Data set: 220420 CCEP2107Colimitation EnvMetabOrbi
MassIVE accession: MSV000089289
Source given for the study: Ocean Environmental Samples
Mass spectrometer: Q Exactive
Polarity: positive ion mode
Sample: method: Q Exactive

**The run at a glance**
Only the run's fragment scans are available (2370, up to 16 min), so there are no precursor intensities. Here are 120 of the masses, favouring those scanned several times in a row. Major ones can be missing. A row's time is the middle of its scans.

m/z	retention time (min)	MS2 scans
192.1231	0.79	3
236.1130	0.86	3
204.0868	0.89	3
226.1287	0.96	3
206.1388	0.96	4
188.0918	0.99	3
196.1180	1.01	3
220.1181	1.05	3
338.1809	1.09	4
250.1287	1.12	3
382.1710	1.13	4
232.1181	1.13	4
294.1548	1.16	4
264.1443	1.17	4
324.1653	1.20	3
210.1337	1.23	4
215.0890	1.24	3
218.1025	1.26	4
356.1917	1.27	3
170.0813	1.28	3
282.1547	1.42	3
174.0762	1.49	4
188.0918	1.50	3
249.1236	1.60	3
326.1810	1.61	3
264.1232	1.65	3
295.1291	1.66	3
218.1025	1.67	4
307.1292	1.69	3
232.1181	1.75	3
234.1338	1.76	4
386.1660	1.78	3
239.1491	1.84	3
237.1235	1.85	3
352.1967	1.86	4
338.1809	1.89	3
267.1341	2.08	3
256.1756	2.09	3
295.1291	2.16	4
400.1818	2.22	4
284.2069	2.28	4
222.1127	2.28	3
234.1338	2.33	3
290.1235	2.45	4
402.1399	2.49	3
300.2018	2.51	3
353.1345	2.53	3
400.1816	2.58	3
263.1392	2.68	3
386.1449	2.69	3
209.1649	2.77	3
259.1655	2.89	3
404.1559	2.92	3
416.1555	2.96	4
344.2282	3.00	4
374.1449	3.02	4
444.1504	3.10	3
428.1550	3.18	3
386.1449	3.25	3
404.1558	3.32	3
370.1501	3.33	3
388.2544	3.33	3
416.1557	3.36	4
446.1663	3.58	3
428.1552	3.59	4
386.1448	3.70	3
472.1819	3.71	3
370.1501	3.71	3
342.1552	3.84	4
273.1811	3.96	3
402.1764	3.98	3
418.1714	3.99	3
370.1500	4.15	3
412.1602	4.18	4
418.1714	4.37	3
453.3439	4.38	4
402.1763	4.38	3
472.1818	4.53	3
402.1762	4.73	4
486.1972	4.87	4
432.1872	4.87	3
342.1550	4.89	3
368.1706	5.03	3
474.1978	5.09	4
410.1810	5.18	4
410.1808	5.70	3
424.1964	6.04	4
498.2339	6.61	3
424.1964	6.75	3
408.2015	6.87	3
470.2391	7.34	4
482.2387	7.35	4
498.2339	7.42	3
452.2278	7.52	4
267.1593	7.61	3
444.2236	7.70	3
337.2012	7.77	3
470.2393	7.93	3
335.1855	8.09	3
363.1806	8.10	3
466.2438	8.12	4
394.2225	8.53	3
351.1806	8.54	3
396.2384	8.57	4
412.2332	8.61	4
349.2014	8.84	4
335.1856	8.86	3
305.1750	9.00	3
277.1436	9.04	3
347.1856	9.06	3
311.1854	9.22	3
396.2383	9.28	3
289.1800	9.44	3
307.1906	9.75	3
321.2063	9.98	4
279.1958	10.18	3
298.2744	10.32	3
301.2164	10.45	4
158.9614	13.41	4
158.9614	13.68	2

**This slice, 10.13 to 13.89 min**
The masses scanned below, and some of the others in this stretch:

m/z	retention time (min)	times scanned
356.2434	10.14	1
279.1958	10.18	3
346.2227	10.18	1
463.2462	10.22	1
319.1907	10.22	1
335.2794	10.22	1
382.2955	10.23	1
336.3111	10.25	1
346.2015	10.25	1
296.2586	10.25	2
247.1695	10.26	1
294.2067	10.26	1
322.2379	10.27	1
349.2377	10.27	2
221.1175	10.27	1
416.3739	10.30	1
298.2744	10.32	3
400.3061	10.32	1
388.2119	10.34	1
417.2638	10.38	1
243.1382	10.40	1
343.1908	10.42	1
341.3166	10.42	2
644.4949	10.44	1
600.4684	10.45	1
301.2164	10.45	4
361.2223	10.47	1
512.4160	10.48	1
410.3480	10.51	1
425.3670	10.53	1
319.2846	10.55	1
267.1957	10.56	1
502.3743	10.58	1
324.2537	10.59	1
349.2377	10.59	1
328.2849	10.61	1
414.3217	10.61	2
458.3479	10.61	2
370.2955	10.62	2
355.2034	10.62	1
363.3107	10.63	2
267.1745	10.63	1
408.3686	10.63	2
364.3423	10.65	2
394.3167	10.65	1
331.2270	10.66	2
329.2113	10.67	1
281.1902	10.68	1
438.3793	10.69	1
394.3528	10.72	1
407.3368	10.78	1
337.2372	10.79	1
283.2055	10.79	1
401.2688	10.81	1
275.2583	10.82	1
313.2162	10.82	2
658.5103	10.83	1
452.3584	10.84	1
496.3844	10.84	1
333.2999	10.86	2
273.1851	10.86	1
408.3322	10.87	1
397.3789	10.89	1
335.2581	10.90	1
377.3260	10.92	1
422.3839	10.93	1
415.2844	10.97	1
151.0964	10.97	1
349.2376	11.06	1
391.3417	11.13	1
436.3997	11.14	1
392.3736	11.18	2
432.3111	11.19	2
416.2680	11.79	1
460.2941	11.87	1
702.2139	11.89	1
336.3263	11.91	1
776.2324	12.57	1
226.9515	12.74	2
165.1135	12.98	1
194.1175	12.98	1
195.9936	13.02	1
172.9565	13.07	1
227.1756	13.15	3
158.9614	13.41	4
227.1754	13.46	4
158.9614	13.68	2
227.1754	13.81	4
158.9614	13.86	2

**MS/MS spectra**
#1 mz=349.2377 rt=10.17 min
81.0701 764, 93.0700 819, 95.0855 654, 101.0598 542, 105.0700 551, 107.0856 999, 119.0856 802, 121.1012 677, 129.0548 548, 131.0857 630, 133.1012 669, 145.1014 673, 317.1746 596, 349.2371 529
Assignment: The ion is C21H33O4+.
Peak assignments: 349.2371 C21H33O4+ (precursor); 145.1014 C11H13+; 133.1012 C10H13+; 131.0857 C10H11+; 129.0548 C6H9O3+; 121.1012 C9H13+; 119.0856 C9H11+; 107.0856 C8H11+; 105.0700 C8H9+; 101.0598 C5H9O2+; 95.0855 C7H11+; 93.0700 C7H9+; 81.0701 C6H9+

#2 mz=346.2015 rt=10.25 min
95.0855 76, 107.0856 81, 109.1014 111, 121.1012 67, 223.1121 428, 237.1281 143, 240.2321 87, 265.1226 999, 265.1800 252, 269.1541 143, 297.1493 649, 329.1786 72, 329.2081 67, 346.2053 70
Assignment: Likely formula C20H24O4 ([M+NH4]+, ion C20H28NO4+).
Peak assignments: 346.2053 C20H28NO4+ (precursor); 297.1493 C19H21O3+; 269.1541 C18H21O2+ loss of C2H7NO2; 265.1800 C16H25O3+ loss of C4H3NO; 265.1226 C18H17O2+; 237.1281 C17H17O+; 121.1012 C9H13+; 109.1014 C8H13+; 107.0856 C8H11+; 95.0855 C7H11+

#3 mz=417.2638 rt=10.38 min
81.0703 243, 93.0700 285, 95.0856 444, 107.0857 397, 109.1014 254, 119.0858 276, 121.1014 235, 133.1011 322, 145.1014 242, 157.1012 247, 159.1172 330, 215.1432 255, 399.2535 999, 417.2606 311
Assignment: The ion is C25H37O5+.
Peak assignments: 417.2606 C25H37O5+ (precursor); 399.2535 C25H35O4+ loss of H2O; 215.1432 C15H19O+; 159.1172 C12H15+; 157.1012 C12H13+; 145.1014 C11H13+; 133.1011 C10H13+; 121.1014 C9H13+; 119.0858 C9H11+; 109.1014 C8H13+; 107.0857 C8H11+; 95.0856 C7H11+; 93.0700 C7H9+; 81.0703 C6H9+

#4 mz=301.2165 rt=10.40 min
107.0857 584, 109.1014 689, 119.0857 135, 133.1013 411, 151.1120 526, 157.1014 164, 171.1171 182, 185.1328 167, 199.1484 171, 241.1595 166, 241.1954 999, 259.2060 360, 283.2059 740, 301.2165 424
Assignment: The ion is C20H29O2+.
Peak assignments: 301.2165 C20H29O2+ (precursor); 283.2059 C20H27O+ loss of H2O; 259.2060 C18H27O+ loss of C2H2O; 241.1954 C18H25+ loss of C2H4O2; 241.1595 C17H21O+ loss of C3H8O; 199.1484 C15H19+; 185.1328 C14H17+; 171.1171 C13H15+; 157.1014 C12H13+; 151.1120 C10H15O+; 133.1013 C10H13+; 119.0857 C9H11+; 109.1014 C8H13+; 107.0857 C8H11+

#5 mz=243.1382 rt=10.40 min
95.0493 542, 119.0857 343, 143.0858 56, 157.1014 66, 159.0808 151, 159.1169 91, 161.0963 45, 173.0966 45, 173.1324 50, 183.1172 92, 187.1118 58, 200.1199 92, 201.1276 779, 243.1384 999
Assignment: The ion is C16H19O2+.
Peak assignments: 243.1384 C16H19O2+ (precursor); 201.1276 C14H17O+ loss of C2H2O; 200.1199 C14H16O+•; 187.1118 C13H15O+ loss of C3H4O; 183.1172 C14H15+ loss of C2H4O2; 173.1324 C13H17+ loss of C3H2O2; 173.0966 C12H13O+ loss of C4H6O; 161.0963 C11H13O+ loss of C5H6O; 159.1169 C12H15+ loss of C4H4O2; 159.0808 C11H11O+ loss of C5H8O; 157.1014 C12H13+ loss of C4H6O2; 143.0858 C11H11+; 119.0857 C9H11+; 95.0493 C6H7O+

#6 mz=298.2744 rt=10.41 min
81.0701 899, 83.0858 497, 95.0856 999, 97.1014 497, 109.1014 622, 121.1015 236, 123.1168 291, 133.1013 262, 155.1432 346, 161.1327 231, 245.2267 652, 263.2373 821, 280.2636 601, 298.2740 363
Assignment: The ion is C18H36NO2+. Class: Fatty Acyls.
Peak assignments: 298.2740 C18H36NO2+ (precursor); 280.2636 C18H34NO+ loss of H2O; 263.2373 C18H31O+ loss of H2O + NH3; 245.2267 C18H29+ loss of 2 H2O + NH3; 161.1327 C12H17+; 155.1432 C10H19O+; 133.1013 C10H13+; 123.1168 C9H15+; 121.1015 C9H13+; 109.1014 C8H13+; 97.1014 C7H13+; 95.0856 C7H11+; 83.0858 C6H11+; 81.0701 C6H9+

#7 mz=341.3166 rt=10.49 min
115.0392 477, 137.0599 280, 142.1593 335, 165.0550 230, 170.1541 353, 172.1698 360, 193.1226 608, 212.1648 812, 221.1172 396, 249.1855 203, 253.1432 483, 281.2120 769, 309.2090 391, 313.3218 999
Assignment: Likely formula C20H40N2O2 ([M+H]+, ion C20H41N2O2+). Much of the strong signal is not assigned to this ion.

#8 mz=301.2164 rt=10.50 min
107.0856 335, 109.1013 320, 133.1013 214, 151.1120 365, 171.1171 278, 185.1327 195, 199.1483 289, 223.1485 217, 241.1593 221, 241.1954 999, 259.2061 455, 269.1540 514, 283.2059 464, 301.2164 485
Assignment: The ion is C20H29O2+.
Peak assignments: 301.2164 C20H29O2+ (precursor); 283.2059 C20H27O+ loss of H2O; 259.2061 C18H27O+ loss of C2H2O; 241.1954 C18H25+ loss of C2H4O2; 241.1593 C17H21O+ loss of C3H8O; 223.1485 C17H19+; 199.1483 C15H19+; 185.1327 C14H17+; 171.1171 C13H15+; 151.1120 C10H15O+; 133.1013 C10H13+; 109.1013 C8H13+; 107.0856 C8H11+

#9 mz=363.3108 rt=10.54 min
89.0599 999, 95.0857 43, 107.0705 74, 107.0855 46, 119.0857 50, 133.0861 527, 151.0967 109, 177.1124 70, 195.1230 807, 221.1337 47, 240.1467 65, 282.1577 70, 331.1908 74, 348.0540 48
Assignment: [M+H]+ of C20H42O5; a weak lead is 3,6,9,12-Tetraoxatetracosan-1-ol, CCCCCCCCCCCCOCCOCCOCCOCCO or something close to it. Class: Organooxygen compounds.
Peak assignments: 195.1230 C8H19O5+; 151.0967 C6H15O4+; 119.0857 C9H11+; 107.0855 C8H11+; 107.0705 C4H11O3+; 95.0857 C7H11+
Chance of each structure for C20H42O5 [M+H]+: 0.29 3,6,9,12-Tetraoxatetracosan-1-ol, CCCCCCCCCCCCOCCOCCOCCOCCO; 0.03 2-[2-[2-[2-(3-methylundecoxy)ethoxy]ethoxy]ethoxy]ethanol, CCCCCCCCC(C)CCOCCOCCOCCOCCO; 0.68 other

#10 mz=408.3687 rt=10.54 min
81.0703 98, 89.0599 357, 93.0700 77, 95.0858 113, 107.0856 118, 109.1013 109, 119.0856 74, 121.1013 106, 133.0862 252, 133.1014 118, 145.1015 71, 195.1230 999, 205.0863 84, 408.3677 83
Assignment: [M+NH4]+ of C22H46O5; a weak lead is 2-[2-[2-(2-tetradecoxyethoxy)ethoxy]ethoxy]ethanol, CCCCCCCCCCCCCCOCCOCCOCCOCCO or something close to it. Class: Organooxygen compounds. A better scan would help confirm this.
Peak assignments: 408.3677 C22H50NO5+ (precursor); 195.1230 C8H19O5+; 145.1015 C11H13+; 133.1014 C10H13+; 121.1013 C9H13+; 119.0856 C9H11+; 109.1013 C8H13+; 107.0856 C8H11+; 95.0858 C7H11+; 93.0700 C7H9+; 81.0703 C6H9+

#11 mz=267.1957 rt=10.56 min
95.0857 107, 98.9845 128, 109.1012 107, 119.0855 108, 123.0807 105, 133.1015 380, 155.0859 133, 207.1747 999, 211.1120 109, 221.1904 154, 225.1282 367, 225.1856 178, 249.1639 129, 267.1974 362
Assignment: The ion is C16H27O3+.
Peak assignments: 267.1974 C16H27O3+ (precursor); 225.1856 C14H25O2+ loss of C2H2O; 221.1904 C15H25O+ loss of CH2O2; 207.1747 C14H23O+ loss of C2H4O2; 133.1015 C10H13+; 123.0807 C8H11O+; 119.0855 C9H11+; 109.1012 C8H13+; 95.0857 C7H11+

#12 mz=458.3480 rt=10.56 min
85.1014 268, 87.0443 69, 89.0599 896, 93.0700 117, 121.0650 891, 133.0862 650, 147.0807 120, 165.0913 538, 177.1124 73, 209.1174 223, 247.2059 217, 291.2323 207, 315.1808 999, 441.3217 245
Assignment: Likely formula C25H44O6 ([M+NH4]+, ion C25H48NO6+). Class: Benzene and substituted derivatives.
Peak assignments: 441.3217 C25H45O6+ loss of NH3; 315.1808 C16H27O6+; 247.2059 C17H27O+; 209.1174 C12H17O3+; 165.0913 C10H13O2+; 147.0807 C10H11O+; 121.0650 C8H9O+; 93.0700 C7H9+; 87.0443 C4H7O2+; 85.1014 C6H13+
Chance of each structure for C25H44O6 [M+NH4]+: 0.28 CCCCCCC(C)(C)c1ccc(OCCOCCOCCOCCOCCO)cc1; 0.14 CCCCCCCCCc1ccc(OCCOCCOCCOCCOCCO)cc1; 0.58 other

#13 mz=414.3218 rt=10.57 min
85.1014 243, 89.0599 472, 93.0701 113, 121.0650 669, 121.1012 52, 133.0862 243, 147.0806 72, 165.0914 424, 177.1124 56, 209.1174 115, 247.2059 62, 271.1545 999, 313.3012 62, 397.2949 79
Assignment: Likely formula C23H40O5 ([M+NH4]+, ion C23H44NO5+).
Peak assignments: 397.2949 C23H41O5+ loss of NH3; 271.1545 C14H23O5+; 209.1174 C12H17O3+; 165.0914 C10H13O2+; 147.0806 C10H11O+; 121.1012 C9H13+; 121.0650 C8H9O+; 93.0701 C7H9+; 85.1014 C6H13+

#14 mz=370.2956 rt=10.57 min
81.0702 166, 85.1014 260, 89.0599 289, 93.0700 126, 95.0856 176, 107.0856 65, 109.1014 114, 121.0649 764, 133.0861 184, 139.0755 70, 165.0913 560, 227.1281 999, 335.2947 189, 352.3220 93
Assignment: Likely formula C21H36O4 ([M+NH4]+, ion C21H40NO4+).
Peak assignments: 227.1281 C12H19O4+; 165.0913 C10H13O2+; 139.0755 C8H11O2+; 121.0649 C8H9O+; 109.1014 C8H13+; 107.0856 C8H11+; 95.0856 C7H11+; 93.0700 C7H9+; 85.1014 C6H13+; 81.0702 C6H9+

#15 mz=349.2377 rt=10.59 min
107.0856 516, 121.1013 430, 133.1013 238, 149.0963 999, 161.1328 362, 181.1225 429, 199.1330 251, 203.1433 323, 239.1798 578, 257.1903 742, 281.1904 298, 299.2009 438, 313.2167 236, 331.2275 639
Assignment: The ion is C21H33O4+.
Peak assignments: 331.2275 C21H31O3+ loss of H2O; 313.2167 C21H29O2+ loss of 2 H2O; 299.2009 C20H27O2+; 281.1904 C20H25O+; 257.1903 C18H25O+ loss of C3H8O3; 239.1798 C18H23+; 203.1433 C14H19O+; 199.1330 C11H19O3+; 181.1225 C11H17O2+; 161.1328 C12H17+; 149.0963 C10H13O+; 133.1013 C10H13+; 121.1013 C9H13+; 107.0856 C8H11+

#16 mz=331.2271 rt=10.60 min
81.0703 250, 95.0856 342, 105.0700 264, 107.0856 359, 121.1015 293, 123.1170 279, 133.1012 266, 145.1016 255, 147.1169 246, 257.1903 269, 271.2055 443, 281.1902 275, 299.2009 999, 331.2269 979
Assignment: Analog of 3,8,12,16-tetramethyl-7,18-dioxatricyclo[13.3.0.06,8]octadeca-2,11,15-trien-17-one (CC1=CCCC2(C)OC2CCC(C)=CC2OC(=O)C(C)=C2CC1); mass difference +14.0157, +CH2. So [M+H]+ of C21H30O3. The link is tentative.
Peak assignments: 331.2269 C21H31O3+ (precursor); 299.2009 C20H27O2+ loss of CH4O; 281.1902 C20H25O+; 271.2055 C19H27O+ loss of C2H4O2; 257.1903 C18H25O+ loss of C3H6O2; 147.1169 C11H15+; 145.1016 C11H13+; 133.1012 C10H13+; 123.1170 C9H15+; 121.1015 C9H13+; 107.0856 C8H11+; 105.0700 C8H9+; 95.0856 C7H11+; 81.0703 C6H9+

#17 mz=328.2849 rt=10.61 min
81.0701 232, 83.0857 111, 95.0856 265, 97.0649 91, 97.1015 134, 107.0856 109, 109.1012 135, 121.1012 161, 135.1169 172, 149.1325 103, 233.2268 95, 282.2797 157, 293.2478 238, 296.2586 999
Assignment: Likely formula C19H37NO3 ([M+H]+, ion C19H38NO3+).
Peak assignments: 296.2586 C18H34NO2+ loss of CH4O; 293.2478 C19H33O2+ loss of H2O + NH3; 282.2797 C18H36NO+ loss of CH2O2; 233.2268 C17H29+; 149.1325 C11H17+; 135.1169 C10H15+; 121.1012 C9H13+; 109.1012 C8H13+; 107.0856 C8H11+; 97.1015 C7H13+; 97.0649 C6H9O+; 95.0856 C7H11+; 83.0857 C6H11+; 81.0701 C6H9+

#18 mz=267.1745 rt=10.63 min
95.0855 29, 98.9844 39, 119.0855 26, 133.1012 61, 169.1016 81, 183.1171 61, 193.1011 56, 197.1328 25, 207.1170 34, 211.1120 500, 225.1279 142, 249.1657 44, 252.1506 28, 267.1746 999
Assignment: The ion is C19H23O+.
Peak assignments: 267.1746 C19H23O+ (precursor); 225.1279 C16H17O+ loss of C3H6; 211.1120 C15H15O+ loss of C4H8; 207.1170 C16H15+ loss of C3H8O; 197.1328 C15H17+ loss of C4H6O; 193.1011 C15H13+ loss of C4H10O; 183.1171 C14H15+ loss of C5H8O; 169.1016 C13H13+ loss of C6H10O; 133.1012 C10H13+; 119.0855 C9H11+; 95.0855 C7H11+

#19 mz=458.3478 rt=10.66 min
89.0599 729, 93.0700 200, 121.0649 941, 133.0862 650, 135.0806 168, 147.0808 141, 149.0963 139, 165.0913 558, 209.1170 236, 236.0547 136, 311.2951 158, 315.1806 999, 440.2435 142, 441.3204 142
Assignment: The ion is C25H48NO6+. Class: Benzene and substituted derivatives.
Peak assignments: 441.3204 C25H45O6+ loss of NH3; 315.1806 C16H27O6+; 311.2951 C20H39O2+; 209.1170 C12H17O3+; 165.0913 C10H13O2+; 149.0963 C10H13O+; 147.0808 C10H11O+; 135.0806 C9H11O+; 121.0649 C8H9O+; 93.0700 C7H9+

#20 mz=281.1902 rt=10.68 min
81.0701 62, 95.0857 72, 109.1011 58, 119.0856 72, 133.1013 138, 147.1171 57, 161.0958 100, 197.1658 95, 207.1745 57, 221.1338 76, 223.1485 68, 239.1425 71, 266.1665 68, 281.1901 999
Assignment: The ion is C20H25O+.
Peak assignments: 281.1901 C20H25O+ (precursor); 266.1665 C19H22O+•; 239.1425 C17H19O+ loss of C3H6; 223.1485 C17H19+ loss of C3H6O; 221.1338 C17H17+ loss of C3H8O; 161.0958 C11H13O+; 147.1171 C11H15+; 133.1013 C10H13+; 119.0856 C9H11+; 109.1011 C8H13+; 95.0857 C7H11+; 81.0701 C6H9+

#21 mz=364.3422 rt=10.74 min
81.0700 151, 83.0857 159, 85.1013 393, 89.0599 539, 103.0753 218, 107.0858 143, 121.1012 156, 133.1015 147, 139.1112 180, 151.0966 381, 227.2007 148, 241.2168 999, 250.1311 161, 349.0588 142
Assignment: Likely formula C20H42O4 ([M+NH4]+, ion C20H46NO4+). A better scan would help confirm this.
Peak assignments: 151.0966 C6H15O4+; 139.1112 C9H15O+; 133.1015 C10H13+; 121.1012 C9H13+; 107.0858 C8H11+; 103.0753 C5H11O2+; 85.1013 C6H13+; 83.0857 C6H11+; 81.0700 C6H9+

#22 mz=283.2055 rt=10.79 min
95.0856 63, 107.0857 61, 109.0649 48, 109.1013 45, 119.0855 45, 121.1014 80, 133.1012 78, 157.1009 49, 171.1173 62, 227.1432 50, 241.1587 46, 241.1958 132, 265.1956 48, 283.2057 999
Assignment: The ion is C20H27O+.
Peak assignments: 283.2057 C20H27O+ (precursor); 265.1956 C20H25+ loss of H2O; 241.1958 C18H25+ loss of C2H2O; 241.1587 C17H21O+ loss of C3H6; 227.1432 C16H19O+ loss of C4H8; 171.1173 C13H15+; 157.1009 C12H13+; 133.1012 C10H13+; 121.1014 C9H13+; 119.0855 C9H11+; 109.1013 C8H13+; 109.0649 C7H9O+; 107.0857 C8H11+; 95.0856 C7H11+

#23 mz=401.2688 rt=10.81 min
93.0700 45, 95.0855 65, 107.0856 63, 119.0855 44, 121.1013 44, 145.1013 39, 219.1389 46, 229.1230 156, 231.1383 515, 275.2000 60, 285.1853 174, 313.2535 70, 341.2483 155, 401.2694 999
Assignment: The ion is C25H37O4+.
Peak assignments: 401.2694 C25H37O4+ (precursor); 341.2483 C23H33O2+ loss of C2H4O2; 313.2535 C22H33O+ loss of C3H4O3; 285.1853 C19H25O2+; 275.2000 C18H27O2+; 231.1383 C15H19O2+; 229.1230 C15H17O2+; 219.1389 C14H19O2+; 145.1013 C11H13+; 121.1013 C9H13+; 119.0855 C9H11+; 107.0856 C8H11+; 95.0855 C7H11+; 93.0700 C7H9+

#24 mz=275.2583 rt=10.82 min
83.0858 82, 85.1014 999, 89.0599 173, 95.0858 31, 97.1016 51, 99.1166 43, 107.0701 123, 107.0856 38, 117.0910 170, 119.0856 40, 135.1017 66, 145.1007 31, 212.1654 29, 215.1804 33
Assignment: Likely formula C16H34O3 ([M+H]+, ion C16H35O3+). Class: Organooxygen compounds.
Peak assignments: 135.1017 C6H15O3+; 117.0910 C6H13O2+; 107.0701 C4H11O3+; 99.1166 C7H15+; 97.1016 C7H13+; 85.1014 C6H13+; 83.0858 C6H11+

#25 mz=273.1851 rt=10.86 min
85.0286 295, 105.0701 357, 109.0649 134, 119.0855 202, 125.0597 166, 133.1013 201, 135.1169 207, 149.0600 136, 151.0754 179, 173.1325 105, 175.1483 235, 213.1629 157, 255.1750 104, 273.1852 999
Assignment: The ion is C18H25O2+.
Peak assignments: 273.1852 C18H25O2+ (precursor); 255.1750 C18H23O+ loss of H2O; 175.1483 C13H19+ loss of C5H6O2; 173.1325 C13H17+; 151.0754 C9H11O2+; 149.0600 C9H9O2+; 135.1169 C10H15+; 133.1013 C10H13+; 125.0597 C7H9O2+; 119.0855 C9H11+; 109.0649 C7H9O+; 105.0701 C8H9+; 85.0286 C4H5O2+

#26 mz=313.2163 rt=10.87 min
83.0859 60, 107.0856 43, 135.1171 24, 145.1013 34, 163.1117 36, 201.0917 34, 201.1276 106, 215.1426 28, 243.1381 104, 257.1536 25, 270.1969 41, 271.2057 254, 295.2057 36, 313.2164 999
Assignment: The ion is C21H29O2+.
Peak assignments: 313.2164 C21H29O2+ (precursor); 295.2057 C21H27O+ loss of H2O; 271.2057 C19H27O+ loss of C2H2O; 257.1536 C17H21O2+ loss of C4H8; 243.1381 C16H19O2+ loss of C5H10; 215.1426 C15H19O+ loss of C6H10O; 201.1276 C14H17O+; 201.0917 C13H13O2+; 163.1117 C11H15O+; 145.1013 C11H13+; 135.1171 C10H15+; 107.0856 C8H11+; 83.0859 C6H11+

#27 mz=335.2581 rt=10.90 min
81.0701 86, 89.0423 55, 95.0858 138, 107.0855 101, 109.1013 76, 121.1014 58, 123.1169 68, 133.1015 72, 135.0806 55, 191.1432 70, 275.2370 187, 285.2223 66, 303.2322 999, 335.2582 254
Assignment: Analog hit: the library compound | CC1=C(CCC(C)CC(=O)O)C2(C)CCCC(C)(C)C2C(=O)C1 | [M+H]+ | delta +14.0157 | +CH2. That gives C21H34O3 ([M+H]+). Treat the relationship as a lead only.
Peak assignments: 335.2582 C21H35O3+ (precursor); 303.2322 C20H31O2+ loss of CH4O; 285.2223 C20H29O+; 275.2370 C19H31O+ loss of C2H4O2; 191.1432 C13H19O+; 135.0806 C9H11O+; 133.1015 C10H13+; 123.1169 C9H15+; 121.1014 C9H13+; 109.1013 C8H13+; 107.0855 C8H11+; 95.0858 C7H11+; 81.0701 C6H9+

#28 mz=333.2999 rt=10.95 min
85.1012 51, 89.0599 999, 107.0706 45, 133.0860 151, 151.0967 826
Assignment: [M+H]+ of C19H40O4; a weak lead is 2-[2-(2-tridecoxyethoxy)ethoxy]ethanol, CCCCCCCCCCCCCOCCOCCOCCO or something close to it. Class: Organooxygen compounds.
Peak assignments: 151.0967 C6H15O4+; 107.0706 C4H11O3+; 85.1012 C6H13+

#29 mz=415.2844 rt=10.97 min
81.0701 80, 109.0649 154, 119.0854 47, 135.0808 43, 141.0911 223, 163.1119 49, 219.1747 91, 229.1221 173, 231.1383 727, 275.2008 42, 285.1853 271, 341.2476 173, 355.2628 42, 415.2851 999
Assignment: The ion is C26H39O4+.
Peak assignments: 415.2851 C26H39O4+ (precursor); 355.2628 C24H35O2+ loss of C2H4O2; 341.2476 C23H33O2+ loss of C3H6O2; 285.1853 C19H25O2+; 275.2008 C18H27O2+; 231.1383 C15H19O2+; 229.1221 C15H17O2+; 219.1747 C15H23O+; 163.1119 C11H15O+; 141.0911 C8H13O2+; 135.0808 C9H11O+; 119.0854 C9H11+; 109.0649 C7H9O+; 81.0701 C6H9+

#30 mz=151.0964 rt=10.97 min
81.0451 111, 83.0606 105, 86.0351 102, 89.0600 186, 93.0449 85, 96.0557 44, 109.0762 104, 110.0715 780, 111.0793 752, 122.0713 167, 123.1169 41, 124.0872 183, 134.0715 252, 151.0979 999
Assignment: The ion is C7H11N4+.
Peak assignments: 151.0979 C7H11N4+ (precursor); 134.0715 C7H8N3+ loss of NH3; 124.0872 C6H10N3+ loss of HCN; 122.0713 C6H8N3+ loss of CH3N; 110.0715 C5H8N3+ loss of C2H3N; 109.0762 C6H9N2+ loss of CH2N2; 96.0557 C4H6N3+ loss of C3H5N; 93.0449 C5H5N2+ loss of C2H6N2; 83.0606 C4H7N2+ loss of C3H4N2; 81.0451 C4H5N2+ loss of C3H6N2

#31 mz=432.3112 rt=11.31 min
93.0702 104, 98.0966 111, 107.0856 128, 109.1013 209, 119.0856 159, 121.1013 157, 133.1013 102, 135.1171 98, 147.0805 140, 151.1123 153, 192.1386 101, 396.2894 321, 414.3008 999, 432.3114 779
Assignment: The ion is C26H42NO4+.
Peak assignments: 432.3114 C26H42NO4+ (precursor); 414.3008 C26H40NO3+ loss of H2O; 396.2894 C26H38NO2+ loss of 2 H2O; 192.1386 C12H18NO+; 151.1123 C10H15O+; 147.0805 C10H11O+; 135.1171 C10H15+; 133.1013 C10H13+; 121.1013 C9H13+; 119.0856 C9H11+; 109.1013 C8H13+; 107.0856 C8H11+; 98.0966 C6H12N+; 93.0702 C7H9+

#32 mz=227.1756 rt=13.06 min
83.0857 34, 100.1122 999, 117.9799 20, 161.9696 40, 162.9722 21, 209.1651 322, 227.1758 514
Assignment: The ion is C12H23N2O2+.
Peak assignments: 227.1758 C12H23N2O2+ (precursor); 209.1651 C12H21N2O+ loss of H2O; 100.1122 C6H14N+

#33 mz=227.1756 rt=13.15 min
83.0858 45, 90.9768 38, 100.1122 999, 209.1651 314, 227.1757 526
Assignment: The ion is C12H23N2O2+.
Peak assignments: 227.1757 C12H23N2O2+ (precursor); 209.1651 C12H21N2O+ loss of H2O; 100.1122 C6H14N+; 83.0858 C6H11+

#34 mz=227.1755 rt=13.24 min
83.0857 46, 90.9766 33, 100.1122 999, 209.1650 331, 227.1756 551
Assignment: The ion is C12H23N2O2+.
Peak assignments: 227.1756 C12H23N2O2+ (precursor); 209.1650 C12H21N2O+ loss of H2O; 100.1122 C6H14N+; 83.0857 C6H11+

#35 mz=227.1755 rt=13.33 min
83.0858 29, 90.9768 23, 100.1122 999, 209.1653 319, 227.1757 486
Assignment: The ion is C12H23N2O2+.
Peak assignments: 227.1757 C12H23N2O2+ (precursor); 209.1653 C12H21N2O+ loss of H2O; 100.1122 C6H14N+

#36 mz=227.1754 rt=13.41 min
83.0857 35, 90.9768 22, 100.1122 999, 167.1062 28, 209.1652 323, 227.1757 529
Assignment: The ion is C12H23N2O2+.
Peak assignments: 227.1757 C12H23N2O2+ (precursor); 209.1652 C12H21N2O+ loss of H2O; 100.1122 C6H14N+

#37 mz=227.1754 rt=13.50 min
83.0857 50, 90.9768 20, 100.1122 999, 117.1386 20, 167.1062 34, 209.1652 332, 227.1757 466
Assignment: The ion is C12H23N2O2+.
Peak assignments: 227.1757 C12H23N2O2+ (precursor); 209.1652 C12H21N2O+ loss of H2O; 100.1122 C6H14N+; 83.0857 C6H11+

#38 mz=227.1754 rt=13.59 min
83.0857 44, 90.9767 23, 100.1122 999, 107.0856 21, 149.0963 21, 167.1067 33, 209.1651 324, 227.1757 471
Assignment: The ion is C12H23N2O2+.
Peak assignments: 227.1757 C12H23N2O2+ (precursor); 209.1651 C12H21N2O+ loss of H2O; 100.1122 C6H14N+; 83.0857 C6H11+

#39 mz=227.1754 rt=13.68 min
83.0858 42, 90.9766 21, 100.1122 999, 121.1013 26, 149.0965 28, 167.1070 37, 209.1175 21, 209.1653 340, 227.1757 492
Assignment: The ion is C12H23N2O2+.
Peak assignments: 227.1757 C12H23N2O2+ (precursor); 209.1653 C12H21N2O+ loss of H2O; 100.1122 C6H14N+; 83.0858 C6H11+

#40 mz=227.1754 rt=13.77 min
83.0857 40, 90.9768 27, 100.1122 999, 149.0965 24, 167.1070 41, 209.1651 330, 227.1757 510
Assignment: The ion is C12H23N2O2+.
Peak assignments: 227.1757 C12H23N2O2+ (precursor); 209.1651 C12H21N2O+ loss of H2O; 167.1070 C10H15O2+ loss of C2H8N2; 100.1122 C6H14N+; 83.0857 C6H11+

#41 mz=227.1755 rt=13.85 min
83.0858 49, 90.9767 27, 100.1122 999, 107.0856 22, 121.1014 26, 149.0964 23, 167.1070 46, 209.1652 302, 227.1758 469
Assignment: The ion is C12H23N2O2+.
Peak assignments: 227.1758 C12H23N2O2+ (precursor); 209.1652 C12H21N2O+ loss of H2O; 167.1070 C10H15O2+ loss of C2H8N2; 100.1122 C6H14N+; 83.0858 C6H11+

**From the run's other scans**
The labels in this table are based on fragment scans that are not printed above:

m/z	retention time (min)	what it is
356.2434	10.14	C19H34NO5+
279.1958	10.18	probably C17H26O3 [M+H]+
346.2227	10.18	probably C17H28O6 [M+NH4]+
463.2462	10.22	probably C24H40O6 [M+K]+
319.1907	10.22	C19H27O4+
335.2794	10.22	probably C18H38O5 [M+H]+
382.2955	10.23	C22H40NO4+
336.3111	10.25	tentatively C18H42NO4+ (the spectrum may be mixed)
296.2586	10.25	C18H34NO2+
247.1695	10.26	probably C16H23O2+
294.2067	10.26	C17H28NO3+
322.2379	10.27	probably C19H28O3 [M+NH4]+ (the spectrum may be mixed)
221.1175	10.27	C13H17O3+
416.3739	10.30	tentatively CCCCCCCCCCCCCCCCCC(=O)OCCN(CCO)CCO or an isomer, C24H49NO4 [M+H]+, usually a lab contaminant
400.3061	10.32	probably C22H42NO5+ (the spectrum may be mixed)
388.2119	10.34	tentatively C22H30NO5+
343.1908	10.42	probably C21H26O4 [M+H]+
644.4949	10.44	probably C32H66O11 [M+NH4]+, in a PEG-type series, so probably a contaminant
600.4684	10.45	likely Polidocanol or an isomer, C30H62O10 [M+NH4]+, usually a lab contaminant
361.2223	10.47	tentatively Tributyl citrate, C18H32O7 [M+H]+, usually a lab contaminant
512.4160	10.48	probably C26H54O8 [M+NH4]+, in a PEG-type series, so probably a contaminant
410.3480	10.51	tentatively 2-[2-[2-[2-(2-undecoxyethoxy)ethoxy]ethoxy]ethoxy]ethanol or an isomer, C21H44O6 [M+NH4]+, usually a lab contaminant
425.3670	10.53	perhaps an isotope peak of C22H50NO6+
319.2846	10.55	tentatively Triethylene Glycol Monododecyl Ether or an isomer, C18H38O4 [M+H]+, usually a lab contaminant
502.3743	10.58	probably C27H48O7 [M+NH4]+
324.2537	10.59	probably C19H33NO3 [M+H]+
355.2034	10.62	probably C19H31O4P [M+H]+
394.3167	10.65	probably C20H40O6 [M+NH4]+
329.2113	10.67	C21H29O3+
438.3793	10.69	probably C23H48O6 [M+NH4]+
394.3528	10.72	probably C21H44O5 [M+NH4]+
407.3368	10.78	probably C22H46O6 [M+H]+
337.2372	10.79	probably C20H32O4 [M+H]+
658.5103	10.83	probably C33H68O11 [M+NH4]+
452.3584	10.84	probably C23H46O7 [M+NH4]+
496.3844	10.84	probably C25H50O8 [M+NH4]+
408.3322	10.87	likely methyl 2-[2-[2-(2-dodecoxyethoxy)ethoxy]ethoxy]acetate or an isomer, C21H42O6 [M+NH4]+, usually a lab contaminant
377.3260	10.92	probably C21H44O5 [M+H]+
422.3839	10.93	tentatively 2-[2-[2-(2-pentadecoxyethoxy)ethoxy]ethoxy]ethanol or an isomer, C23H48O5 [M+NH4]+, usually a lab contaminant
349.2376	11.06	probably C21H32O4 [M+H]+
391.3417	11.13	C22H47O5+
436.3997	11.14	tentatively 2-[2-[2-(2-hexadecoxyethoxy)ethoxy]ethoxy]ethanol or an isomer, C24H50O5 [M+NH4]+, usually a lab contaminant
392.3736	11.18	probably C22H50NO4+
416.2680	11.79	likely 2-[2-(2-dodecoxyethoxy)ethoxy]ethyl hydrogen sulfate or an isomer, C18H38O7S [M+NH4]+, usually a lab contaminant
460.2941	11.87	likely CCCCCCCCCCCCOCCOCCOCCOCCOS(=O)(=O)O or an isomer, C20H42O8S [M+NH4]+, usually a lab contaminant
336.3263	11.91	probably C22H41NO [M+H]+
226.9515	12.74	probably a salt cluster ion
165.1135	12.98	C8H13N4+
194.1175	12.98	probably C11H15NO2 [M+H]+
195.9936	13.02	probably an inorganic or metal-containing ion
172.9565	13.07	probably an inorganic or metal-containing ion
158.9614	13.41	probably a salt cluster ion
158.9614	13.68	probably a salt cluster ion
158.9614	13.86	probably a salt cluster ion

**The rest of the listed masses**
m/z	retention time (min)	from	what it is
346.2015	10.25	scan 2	probably C20H24O4 [M+NH4]+
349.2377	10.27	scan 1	C21H33O4+
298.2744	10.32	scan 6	C18H36NO2+
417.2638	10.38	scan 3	C25H37O5+
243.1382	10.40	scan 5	C16H19O2+
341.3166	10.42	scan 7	probably C20H40N2O2 [M+H]+ (the spectrum may be mixed)
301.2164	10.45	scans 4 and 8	C20H29O2+
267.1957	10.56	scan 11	C16H27O3+
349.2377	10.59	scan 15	C21H33O4+
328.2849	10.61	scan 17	probably C19H37NO3 [M+H]+
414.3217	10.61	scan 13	probably C23H40O5 [M+NH4]+
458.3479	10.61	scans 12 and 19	probably C25H44O6 [M+NH4]+
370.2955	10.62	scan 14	probably C21H36O4 [M+NH4]+
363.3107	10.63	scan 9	tentatively 3,6,9,12-Tetraoxatetracosan-1-ol or an isomer, C20H42O5 [M+H]+, usually a lab contaminant
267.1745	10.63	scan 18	C19H23O+
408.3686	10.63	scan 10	tentatively 2-[2-[2-(2-tetradecoxyethoxy)ethoxy]ethoxy]ethanol or an isomer, C22H46O5 [M+NH4]+, usually a lab contaminant
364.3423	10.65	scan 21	probably C20H42O4 [M+NH4]+
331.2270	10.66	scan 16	probably C21H30O3 [M+H]+
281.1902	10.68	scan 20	C20H25O+
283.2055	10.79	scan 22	C20H27O+
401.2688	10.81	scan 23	C25H37O4+
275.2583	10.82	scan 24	probably C16H34O3 [M+H]+
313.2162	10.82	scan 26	C21H29O2+
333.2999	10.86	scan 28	tentatively 2-[2-(2-tridecoxyethoxy)ethoxy]ethanol or an isomer, C19H40O4 [M+H]+, usually a lab contaminant
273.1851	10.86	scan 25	C18H25O2+
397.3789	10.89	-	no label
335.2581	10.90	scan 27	probably C21H34O3 [M+H]+
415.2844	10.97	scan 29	C26H39O4+
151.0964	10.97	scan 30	C7H11N4+
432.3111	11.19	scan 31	C26H42NO4+
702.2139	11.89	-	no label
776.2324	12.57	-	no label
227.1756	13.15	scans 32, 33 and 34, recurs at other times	C12H23N2O2+ (perhaps background, or a peak's tail)
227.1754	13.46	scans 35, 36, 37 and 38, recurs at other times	C12H23N2O2+ (perhaps background, or a peak's tail)
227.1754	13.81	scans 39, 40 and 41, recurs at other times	C12H23N2O2+ (perhaps background, or a peak's tail)